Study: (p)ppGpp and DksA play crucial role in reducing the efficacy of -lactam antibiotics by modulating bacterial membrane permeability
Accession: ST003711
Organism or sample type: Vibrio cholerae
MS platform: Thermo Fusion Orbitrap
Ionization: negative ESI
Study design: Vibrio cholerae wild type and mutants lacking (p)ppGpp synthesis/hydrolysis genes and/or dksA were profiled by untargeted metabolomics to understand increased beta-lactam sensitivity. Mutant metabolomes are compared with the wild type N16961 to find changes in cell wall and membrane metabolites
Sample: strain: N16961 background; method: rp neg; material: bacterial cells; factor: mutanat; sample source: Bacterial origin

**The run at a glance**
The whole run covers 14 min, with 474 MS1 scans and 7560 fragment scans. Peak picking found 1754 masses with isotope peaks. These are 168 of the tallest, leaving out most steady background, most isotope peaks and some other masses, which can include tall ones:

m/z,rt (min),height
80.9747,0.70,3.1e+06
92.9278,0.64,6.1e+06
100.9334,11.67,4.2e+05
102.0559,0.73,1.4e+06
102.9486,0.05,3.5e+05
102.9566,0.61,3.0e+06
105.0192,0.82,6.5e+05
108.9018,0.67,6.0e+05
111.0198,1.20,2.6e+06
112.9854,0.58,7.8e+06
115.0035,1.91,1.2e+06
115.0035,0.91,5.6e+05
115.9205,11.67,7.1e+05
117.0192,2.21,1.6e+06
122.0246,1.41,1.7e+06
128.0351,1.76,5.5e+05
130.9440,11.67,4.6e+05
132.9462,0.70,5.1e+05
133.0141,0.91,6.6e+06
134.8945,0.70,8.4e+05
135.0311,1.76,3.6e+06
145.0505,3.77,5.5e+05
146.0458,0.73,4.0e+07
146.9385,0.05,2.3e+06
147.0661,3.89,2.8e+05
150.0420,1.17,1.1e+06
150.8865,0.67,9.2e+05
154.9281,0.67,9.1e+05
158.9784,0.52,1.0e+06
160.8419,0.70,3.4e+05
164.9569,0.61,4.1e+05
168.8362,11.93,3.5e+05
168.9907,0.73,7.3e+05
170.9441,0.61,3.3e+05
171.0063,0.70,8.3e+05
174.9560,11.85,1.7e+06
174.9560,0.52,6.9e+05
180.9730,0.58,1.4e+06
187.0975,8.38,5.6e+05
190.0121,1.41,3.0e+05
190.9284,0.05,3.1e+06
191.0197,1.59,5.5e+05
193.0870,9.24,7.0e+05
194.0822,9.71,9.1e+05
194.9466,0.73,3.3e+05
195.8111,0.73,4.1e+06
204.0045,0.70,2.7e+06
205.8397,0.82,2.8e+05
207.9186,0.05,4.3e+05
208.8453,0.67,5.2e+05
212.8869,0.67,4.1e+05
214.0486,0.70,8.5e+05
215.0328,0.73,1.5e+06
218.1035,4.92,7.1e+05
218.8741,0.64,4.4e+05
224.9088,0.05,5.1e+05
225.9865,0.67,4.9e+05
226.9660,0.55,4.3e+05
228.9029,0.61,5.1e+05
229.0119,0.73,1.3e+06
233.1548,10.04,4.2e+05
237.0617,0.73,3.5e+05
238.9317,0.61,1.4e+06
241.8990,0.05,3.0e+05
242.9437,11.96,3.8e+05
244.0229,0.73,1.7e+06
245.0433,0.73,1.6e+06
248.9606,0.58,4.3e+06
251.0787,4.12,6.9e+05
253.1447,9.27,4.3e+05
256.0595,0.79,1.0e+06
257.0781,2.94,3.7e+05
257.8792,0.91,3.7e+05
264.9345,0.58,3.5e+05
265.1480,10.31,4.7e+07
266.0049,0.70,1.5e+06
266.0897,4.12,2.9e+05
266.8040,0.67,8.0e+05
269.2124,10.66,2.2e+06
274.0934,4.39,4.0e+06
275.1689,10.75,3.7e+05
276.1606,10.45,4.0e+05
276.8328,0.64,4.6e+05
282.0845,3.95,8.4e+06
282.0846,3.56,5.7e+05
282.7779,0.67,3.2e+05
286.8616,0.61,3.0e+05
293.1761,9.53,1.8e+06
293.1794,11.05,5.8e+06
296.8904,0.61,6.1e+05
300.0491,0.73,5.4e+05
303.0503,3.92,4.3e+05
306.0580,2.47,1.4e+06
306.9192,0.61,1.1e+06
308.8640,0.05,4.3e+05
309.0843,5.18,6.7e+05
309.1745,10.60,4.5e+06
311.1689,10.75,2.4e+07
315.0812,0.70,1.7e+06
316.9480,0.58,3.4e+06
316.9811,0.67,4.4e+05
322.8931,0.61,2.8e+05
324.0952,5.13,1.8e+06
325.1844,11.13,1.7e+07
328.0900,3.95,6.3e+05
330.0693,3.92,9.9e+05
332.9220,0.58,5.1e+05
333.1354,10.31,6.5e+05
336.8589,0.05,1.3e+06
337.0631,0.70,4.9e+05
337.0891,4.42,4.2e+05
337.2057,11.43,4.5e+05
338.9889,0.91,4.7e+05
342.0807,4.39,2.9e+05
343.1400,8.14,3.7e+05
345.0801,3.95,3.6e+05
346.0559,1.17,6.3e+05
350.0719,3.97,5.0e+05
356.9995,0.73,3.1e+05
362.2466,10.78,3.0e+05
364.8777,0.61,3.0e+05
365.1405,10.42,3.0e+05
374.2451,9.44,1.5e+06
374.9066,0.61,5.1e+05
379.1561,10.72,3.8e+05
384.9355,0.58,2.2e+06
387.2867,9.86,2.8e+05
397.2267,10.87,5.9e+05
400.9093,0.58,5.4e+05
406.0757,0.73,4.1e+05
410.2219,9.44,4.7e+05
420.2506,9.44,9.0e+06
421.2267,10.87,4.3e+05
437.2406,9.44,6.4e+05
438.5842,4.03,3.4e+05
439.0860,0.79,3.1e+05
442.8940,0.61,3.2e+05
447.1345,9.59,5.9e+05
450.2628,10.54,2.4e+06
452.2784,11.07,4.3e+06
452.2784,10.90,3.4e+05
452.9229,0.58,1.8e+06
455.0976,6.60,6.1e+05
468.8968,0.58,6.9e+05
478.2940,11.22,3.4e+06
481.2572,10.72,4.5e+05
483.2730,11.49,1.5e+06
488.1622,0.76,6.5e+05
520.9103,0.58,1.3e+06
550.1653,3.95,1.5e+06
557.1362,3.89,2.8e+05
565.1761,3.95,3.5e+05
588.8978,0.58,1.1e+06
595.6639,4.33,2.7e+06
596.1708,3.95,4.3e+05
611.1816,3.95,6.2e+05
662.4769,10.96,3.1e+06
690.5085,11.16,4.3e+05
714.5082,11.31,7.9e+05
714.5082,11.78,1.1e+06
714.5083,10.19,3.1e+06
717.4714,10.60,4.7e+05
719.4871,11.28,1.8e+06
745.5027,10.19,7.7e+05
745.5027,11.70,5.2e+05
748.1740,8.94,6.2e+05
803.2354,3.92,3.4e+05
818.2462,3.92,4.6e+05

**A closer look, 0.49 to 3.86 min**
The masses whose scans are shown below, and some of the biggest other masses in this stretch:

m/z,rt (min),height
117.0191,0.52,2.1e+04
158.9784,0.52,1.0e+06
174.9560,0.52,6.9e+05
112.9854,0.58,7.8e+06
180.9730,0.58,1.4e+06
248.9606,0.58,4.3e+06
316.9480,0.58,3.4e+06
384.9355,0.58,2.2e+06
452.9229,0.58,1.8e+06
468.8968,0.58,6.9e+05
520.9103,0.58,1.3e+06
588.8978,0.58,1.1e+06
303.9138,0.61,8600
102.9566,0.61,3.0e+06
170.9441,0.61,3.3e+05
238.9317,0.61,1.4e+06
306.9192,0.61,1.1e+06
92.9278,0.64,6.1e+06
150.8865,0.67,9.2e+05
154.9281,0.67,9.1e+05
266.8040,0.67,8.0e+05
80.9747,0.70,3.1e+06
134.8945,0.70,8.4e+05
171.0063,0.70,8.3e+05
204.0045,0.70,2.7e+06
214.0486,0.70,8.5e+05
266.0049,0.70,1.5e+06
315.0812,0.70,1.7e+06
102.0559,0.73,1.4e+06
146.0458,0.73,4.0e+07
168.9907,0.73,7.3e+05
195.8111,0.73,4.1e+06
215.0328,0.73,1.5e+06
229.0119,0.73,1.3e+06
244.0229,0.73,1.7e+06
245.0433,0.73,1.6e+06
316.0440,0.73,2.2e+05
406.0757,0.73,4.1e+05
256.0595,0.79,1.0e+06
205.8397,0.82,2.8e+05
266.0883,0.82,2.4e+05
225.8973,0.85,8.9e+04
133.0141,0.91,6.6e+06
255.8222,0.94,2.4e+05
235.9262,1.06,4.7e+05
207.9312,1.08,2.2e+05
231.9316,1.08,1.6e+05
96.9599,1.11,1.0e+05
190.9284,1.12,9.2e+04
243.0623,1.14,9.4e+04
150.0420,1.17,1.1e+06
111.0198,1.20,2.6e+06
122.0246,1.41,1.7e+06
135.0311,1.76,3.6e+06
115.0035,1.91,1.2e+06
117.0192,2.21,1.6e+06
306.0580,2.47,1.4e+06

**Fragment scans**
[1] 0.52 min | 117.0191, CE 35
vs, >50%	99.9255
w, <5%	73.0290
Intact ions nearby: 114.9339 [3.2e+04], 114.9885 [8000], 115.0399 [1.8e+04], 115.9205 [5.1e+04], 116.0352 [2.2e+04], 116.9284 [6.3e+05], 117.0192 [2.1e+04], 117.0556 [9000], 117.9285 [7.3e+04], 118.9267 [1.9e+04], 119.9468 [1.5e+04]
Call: Best ion formula, uncertain: C4H5O4-. A better scan would help confirm this. Some main peaks are unassigned, so the spectrum may be mixed. The spectrum may be mixed.

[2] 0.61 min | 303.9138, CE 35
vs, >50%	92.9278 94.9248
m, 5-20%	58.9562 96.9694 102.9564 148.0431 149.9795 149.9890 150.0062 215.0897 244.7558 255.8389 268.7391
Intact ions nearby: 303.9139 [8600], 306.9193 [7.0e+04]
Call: Reads as inorganic or metal-containing ion.

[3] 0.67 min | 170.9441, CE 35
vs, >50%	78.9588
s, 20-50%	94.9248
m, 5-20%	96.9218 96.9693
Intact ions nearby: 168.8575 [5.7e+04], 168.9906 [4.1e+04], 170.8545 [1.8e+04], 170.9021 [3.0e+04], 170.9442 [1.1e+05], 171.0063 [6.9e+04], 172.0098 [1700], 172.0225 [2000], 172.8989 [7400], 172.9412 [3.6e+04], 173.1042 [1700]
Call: Reads as inorganic or metal-containing ion. The spectrum may be mixed.

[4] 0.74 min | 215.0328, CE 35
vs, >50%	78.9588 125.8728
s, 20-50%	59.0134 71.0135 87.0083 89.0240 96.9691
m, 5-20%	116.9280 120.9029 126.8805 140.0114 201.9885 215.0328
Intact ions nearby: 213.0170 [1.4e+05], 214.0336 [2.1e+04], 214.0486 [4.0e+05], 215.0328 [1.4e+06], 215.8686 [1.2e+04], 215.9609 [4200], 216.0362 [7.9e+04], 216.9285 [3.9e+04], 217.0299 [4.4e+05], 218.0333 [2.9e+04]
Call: C5H12O7P-; most likely C5H13O7P as [M-H]-. No structure assigned.
Peak assignments:
- 59.0134 C2H3O2- (loss of C3H9O5P)
- 71.0135 C3H3O2-
- 78.9588 O3P- (loss of C5H12O4)
- 87.0083 C3H3O3-
- 89.0240 C3H5O3- (loss of C2H7O4P)
- 96.9691 H2O4P- (loss of C5H10O3)
- 215.0328 precursor

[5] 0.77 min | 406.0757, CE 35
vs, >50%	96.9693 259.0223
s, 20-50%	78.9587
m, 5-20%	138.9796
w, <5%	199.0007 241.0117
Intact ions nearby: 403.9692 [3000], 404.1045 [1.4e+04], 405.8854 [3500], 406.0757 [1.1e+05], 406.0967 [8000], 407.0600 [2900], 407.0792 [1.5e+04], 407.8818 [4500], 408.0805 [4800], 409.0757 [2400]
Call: Ion formula C11H21NO13P-; adduct and structure open.
Peak assignments:
- 78.9587 O3P-
- 96.9693 H2O4P-
- 138.9796 C2H4O5P-
- 199.0007 C4H8O7P-
- 241.0117 C6H10O8P- (loss of C5H11NO5)
- 259.0223 C6H12O9P- (loss of C5H9NO4)

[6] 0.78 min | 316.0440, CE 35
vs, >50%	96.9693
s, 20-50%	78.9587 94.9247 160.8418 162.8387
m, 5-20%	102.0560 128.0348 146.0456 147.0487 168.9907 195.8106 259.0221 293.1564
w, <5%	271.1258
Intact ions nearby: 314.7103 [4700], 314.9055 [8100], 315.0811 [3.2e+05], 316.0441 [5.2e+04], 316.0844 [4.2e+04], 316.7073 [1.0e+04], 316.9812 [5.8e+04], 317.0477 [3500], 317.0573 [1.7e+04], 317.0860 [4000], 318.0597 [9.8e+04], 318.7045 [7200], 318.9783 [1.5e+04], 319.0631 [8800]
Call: C8H15NO10P-; most likely C8H16NO10P as [M-H]-. No structure assigned.
Peak assignments:
- 78.9587 O3P-
- 96.9693 H2O4P-
- 102.0560 C4H8NO2-
- 128.0348 C5H6NO3- (loss of C3H9O7P)
- 146.0456 C5H8NO4- (loss of C3H7O6P)
- 168.9907 C3H6O6P- (loss of C5H9NO4)
- 259.0221 C6H12O9P- (loss of C2H3NO)

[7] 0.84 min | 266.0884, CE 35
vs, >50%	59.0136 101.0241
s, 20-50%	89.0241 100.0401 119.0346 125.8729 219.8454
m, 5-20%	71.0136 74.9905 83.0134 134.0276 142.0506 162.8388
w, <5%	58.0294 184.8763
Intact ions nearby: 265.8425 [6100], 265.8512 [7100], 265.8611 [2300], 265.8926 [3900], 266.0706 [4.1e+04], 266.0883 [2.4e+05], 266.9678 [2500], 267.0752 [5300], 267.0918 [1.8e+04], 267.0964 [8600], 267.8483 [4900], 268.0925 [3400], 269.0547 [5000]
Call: Ion formula C9H16NO8-; adduct and structure open. Class: Organooxygen compounds.
Peak assignments:
- 58.0294 C2H4NO-
- 59.0136 C2H3O2-
- 71.0136 C3H3O2- (loss of C6H13NO6)
- 83.0134 C4H3O2- (loss of C5H13NO6)
- 89.0241 C3H5O3- (loss of C6H11NO5)
- 100.0401 C4H6NO2- (loss of C5H10O6)
- 101.0241 C4H5O3- (loss of C5H11NO5)
- 119.0346 C4H7O4- (loss of C5H9NO4)
- 142.0506 C6H8NO3- (loss of C3H8O5)

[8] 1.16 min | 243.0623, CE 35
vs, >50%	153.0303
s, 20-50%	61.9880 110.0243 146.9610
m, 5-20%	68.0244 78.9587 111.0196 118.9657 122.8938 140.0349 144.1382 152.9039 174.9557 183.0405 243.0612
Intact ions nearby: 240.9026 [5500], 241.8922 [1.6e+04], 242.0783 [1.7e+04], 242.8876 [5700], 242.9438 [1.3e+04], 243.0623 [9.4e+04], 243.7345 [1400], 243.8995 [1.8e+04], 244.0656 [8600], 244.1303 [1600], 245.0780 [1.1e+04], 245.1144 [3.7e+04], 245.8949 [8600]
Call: Ion formula C9H11N2O6-; adduct and structure open.
Peak assignments:
- 110.0243 C5H4NO2- (loss of C4H7NO4)
- 111.0196 C4H3N2O2- (loss of C5H8O4)
- 140.0349 C6H6NO3- (loss of C3H5NO3)
- 153.0303 C6H5N2O3- (loss of C3H6O3)
- 183.0405 C7H7N2O4- (loss of C2H4O2)
- 243.0612 precursor

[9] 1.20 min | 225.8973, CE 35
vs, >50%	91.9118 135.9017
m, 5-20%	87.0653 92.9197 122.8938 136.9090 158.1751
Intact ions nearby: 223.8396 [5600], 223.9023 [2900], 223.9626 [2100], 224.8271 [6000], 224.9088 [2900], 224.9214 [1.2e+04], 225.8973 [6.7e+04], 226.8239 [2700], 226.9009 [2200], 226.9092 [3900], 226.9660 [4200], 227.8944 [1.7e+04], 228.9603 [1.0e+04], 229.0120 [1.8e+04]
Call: Reads as inorganic or metal-containing ion.

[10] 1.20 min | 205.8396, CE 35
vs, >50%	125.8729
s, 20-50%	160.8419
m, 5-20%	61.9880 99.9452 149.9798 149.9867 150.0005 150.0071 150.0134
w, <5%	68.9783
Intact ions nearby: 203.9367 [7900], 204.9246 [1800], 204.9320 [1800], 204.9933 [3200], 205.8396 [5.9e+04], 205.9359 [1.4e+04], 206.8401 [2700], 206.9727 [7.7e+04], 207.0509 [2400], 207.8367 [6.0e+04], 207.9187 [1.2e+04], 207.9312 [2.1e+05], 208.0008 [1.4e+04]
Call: Reads as inorganic or metal-containing ion. A better scan would help confirm this.

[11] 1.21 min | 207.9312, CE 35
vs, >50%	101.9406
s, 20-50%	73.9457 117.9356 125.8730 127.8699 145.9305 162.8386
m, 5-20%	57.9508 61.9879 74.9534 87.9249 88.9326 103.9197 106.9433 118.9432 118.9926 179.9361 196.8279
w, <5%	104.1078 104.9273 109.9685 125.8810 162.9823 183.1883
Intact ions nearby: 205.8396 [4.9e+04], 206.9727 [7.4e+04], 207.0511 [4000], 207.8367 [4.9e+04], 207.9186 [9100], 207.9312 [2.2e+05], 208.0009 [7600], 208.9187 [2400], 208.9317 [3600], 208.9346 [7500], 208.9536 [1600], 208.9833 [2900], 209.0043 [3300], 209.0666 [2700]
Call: Reads as inorganic or metal-containing ion.

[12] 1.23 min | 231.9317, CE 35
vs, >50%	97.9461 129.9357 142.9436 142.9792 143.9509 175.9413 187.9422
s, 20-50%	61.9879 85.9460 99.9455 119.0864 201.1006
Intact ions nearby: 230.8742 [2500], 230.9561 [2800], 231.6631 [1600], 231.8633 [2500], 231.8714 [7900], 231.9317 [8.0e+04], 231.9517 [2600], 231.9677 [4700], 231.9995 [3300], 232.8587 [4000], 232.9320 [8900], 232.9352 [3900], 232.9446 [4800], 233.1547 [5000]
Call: Reads as inorganic or metal-containing ion.

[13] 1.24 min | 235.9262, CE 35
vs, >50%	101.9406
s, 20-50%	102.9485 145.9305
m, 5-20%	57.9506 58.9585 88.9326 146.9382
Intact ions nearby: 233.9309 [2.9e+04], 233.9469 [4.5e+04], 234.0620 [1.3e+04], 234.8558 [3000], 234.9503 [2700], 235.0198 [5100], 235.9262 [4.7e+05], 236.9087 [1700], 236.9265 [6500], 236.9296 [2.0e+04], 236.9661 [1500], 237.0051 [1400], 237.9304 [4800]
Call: Reads as inorganic or metal-containing ion.

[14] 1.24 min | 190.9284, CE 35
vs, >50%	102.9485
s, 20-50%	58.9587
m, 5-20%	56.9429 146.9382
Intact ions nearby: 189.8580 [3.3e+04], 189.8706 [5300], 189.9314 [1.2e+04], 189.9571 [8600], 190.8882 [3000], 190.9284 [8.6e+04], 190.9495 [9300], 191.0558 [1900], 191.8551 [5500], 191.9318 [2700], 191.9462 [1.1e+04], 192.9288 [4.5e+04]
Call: Reads as inorganic or metal-containing ion.

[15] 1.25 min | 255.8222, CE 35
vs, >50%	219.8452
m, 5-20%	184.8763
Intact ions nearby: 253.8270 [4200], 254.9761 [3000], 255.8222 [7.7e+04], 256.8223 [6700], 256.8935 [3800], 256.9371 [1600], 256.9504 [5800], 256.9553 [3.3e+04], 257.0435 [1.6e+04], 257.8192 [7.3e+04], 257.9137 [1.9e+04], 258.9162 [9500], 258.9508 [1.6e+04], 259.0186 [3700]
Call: Reads as inorganic or metal-containing ion.

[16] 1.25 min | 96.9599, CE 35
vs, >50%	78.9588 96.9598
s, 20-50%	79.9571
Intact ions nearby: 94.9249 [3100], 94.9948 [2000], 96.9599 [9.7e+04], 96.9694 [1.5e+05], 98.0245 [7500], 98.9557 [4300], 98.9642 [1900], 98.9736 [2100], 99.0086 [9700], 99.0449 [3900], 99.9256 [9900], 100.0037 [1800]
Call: Reads as inorganic or metal-containing ion. The spectrum may be mixed.

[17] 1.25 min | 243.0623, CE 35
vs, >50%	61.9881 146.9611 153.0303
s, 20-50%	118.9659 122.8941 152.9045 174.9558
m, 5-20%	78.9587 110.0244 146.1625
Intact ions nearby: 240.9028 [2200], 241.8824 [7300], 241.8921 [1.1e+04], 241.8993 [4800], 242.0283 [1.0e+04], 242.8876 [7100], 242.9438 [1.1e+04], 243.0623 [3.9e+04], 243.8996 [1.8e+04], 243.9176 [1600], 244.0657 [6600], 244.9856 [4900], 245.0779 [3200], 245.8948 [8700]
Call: Ion formula C9H11N2O6-; adduct and structure open. Some main peaks are unassigned, so the spectrum may be mixed.

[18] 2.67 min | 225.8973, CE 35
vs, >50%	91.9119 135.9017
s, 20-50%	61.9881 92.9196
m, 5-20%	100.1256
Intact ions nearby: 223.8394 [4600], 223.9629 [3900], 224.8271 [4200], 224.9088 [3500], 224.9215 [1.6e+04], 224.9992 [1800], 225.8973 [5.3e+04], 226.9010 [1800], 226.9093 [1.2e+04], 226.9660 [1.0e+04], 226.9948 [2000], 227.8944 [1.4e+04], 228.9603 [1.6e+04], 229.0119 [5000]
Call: Reads as inorganic or metal-containing ion.

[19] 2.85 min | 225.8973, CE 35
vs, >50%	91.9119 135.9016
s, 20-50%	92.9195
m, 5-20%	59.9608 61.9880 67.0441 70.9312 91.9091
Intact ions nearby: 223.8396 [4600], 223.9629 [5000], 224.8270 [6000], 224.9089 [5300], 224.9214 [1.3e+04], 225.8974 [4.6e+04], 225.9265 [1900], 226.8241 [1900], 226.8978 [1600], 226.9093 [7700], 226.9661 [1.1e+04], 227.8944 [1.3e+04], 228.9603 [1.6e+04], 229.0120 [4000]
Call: Reads as inorganic or metal-containing ion.

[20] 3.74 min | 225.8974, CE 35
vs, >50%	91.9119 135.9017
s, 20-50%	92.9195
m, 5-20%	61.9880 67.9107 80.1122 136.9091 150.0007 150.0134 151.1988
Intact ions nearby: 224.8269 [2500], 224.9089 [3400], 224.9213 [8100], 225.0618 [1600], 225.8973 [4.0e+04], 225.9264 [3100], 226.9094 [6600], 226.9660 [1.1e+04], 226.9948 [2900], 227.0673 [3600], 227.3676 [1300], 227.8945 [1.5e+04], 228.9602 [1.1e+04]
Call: Reads as inorganic or metal-containing ion.

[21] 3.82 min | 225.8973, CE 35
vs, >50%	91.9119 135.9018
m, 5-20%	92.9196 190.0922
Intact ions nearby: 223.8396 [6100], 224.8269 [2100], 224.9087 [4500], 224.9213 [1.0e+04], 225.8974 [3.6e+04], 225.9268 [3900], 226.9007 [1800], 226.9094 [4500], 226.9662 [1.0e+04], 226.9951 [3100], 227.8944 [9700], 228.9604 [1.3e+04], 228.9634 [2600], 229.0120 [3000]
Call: Reads as inorganic or metal-containing ion.

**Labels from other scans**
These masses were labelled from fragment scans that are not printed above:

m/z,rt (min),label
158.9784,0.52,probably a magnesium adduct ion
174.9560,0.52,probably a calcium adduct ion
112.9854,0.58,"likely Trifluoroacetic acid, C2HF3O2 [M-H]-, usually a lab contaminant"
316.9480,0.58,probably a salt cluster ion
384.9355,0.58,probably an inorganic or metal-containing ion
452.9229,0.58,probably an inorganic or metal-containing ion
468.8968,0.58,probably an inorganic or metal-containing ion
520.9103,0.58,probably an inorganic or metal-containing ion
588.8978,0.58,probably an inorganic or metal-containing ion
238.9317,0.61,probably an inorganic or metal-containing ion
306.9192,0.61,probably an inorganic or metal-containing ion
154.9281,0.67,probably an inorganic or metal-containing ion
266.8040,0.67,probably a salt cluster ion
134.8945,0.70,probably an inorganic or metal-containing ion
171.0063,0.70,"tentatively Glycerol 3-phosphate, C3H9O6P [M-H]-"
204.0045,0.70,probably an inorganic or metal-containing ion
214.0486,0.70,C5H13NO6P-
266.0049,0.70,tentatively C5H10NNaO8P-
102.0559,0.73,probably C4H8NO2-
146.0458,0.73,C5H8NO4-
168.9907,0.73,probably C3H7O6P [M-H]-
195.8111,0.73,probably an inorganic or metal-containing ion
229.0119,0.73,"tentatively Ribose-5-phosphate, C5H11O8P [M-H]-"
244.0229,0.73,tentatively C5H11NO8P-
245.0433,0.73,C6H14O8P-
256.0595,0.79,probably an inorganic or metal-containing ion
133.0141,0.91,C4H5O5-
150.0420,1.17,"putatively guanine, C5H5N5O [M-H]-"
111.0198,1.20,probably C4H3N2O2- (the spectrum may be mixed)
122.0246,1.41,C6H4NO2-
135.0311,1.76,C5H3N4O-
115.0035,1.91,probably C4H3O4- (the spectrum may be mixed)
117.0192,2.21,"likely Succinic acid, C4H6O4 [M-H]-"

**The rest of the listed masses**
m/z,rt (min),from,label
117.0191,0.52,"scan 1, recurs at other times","tentatively C4H5O4- (the spectrum may be mixed) (perhaps background, or a peak's tail)"
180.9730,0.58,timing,"probably [M-H+HCOONa]- of the molecule that gives 112.9854 (likely Trifluoroacetic acid), usually a lab contaminant"
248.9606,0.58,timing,"probably [2M+Na-2H]- of the molecule that gives 112.9854 (likely Trifluoroacetic acid), usually a lab contaminant"
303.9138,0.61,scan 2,probably an inorganic or metal-containing ion
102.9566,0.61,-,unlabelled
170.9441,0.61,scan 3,probably an inorganic or metal-containing ion
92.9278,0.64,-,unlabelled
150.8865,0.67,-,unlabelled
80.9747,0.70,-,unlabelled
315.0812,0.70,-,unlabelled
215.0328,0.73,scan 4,probably C5H13O7P [M-H]-
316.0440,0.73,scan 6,probably C8H16NO10P [M-H]-
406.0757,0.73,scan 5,C11H21NO13P-
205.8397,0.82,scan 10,probably an inorganic or metal-containing ion
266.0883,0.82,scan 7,C9H16NO8-
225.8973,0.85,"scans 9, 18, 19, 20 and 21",probably an inorganic or metal-containing ion
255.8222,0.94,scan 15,probably an inorganic or metal-containing ion
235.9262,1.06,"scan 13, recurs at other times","probably an inorganic or metal-containing ion (perhaps background, or a peak's tail)"
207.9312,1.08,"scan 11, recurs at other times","probably an inorganic or metal-containing ion (perhaps background, or a peak's tail)"
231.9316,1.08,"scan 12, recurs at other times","probably an inorganic or metal-containing ion (perhaps background, or a peak's tail)"
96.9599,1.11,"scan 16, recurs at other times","probably an inorganic or metal-containing ion (perhaps background, or a peak's tail)"
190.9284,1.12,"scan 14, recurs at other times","probably an inorganic or metal-containing ion (perhaps background, or a peak's tail)"
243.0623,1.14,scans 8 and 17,C9H11N2O6-
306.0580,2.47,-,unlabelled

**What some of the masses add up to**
- At 0.58 min, 3 masses probably come from one molecule, likely Trifluoroacetic acid (C2HF3O2), usually a lab contaminant: 112.9854 [M-H]-, 180.9730 [M-H+HCOONa]- and 248.9606 [2M+Na-2H]-.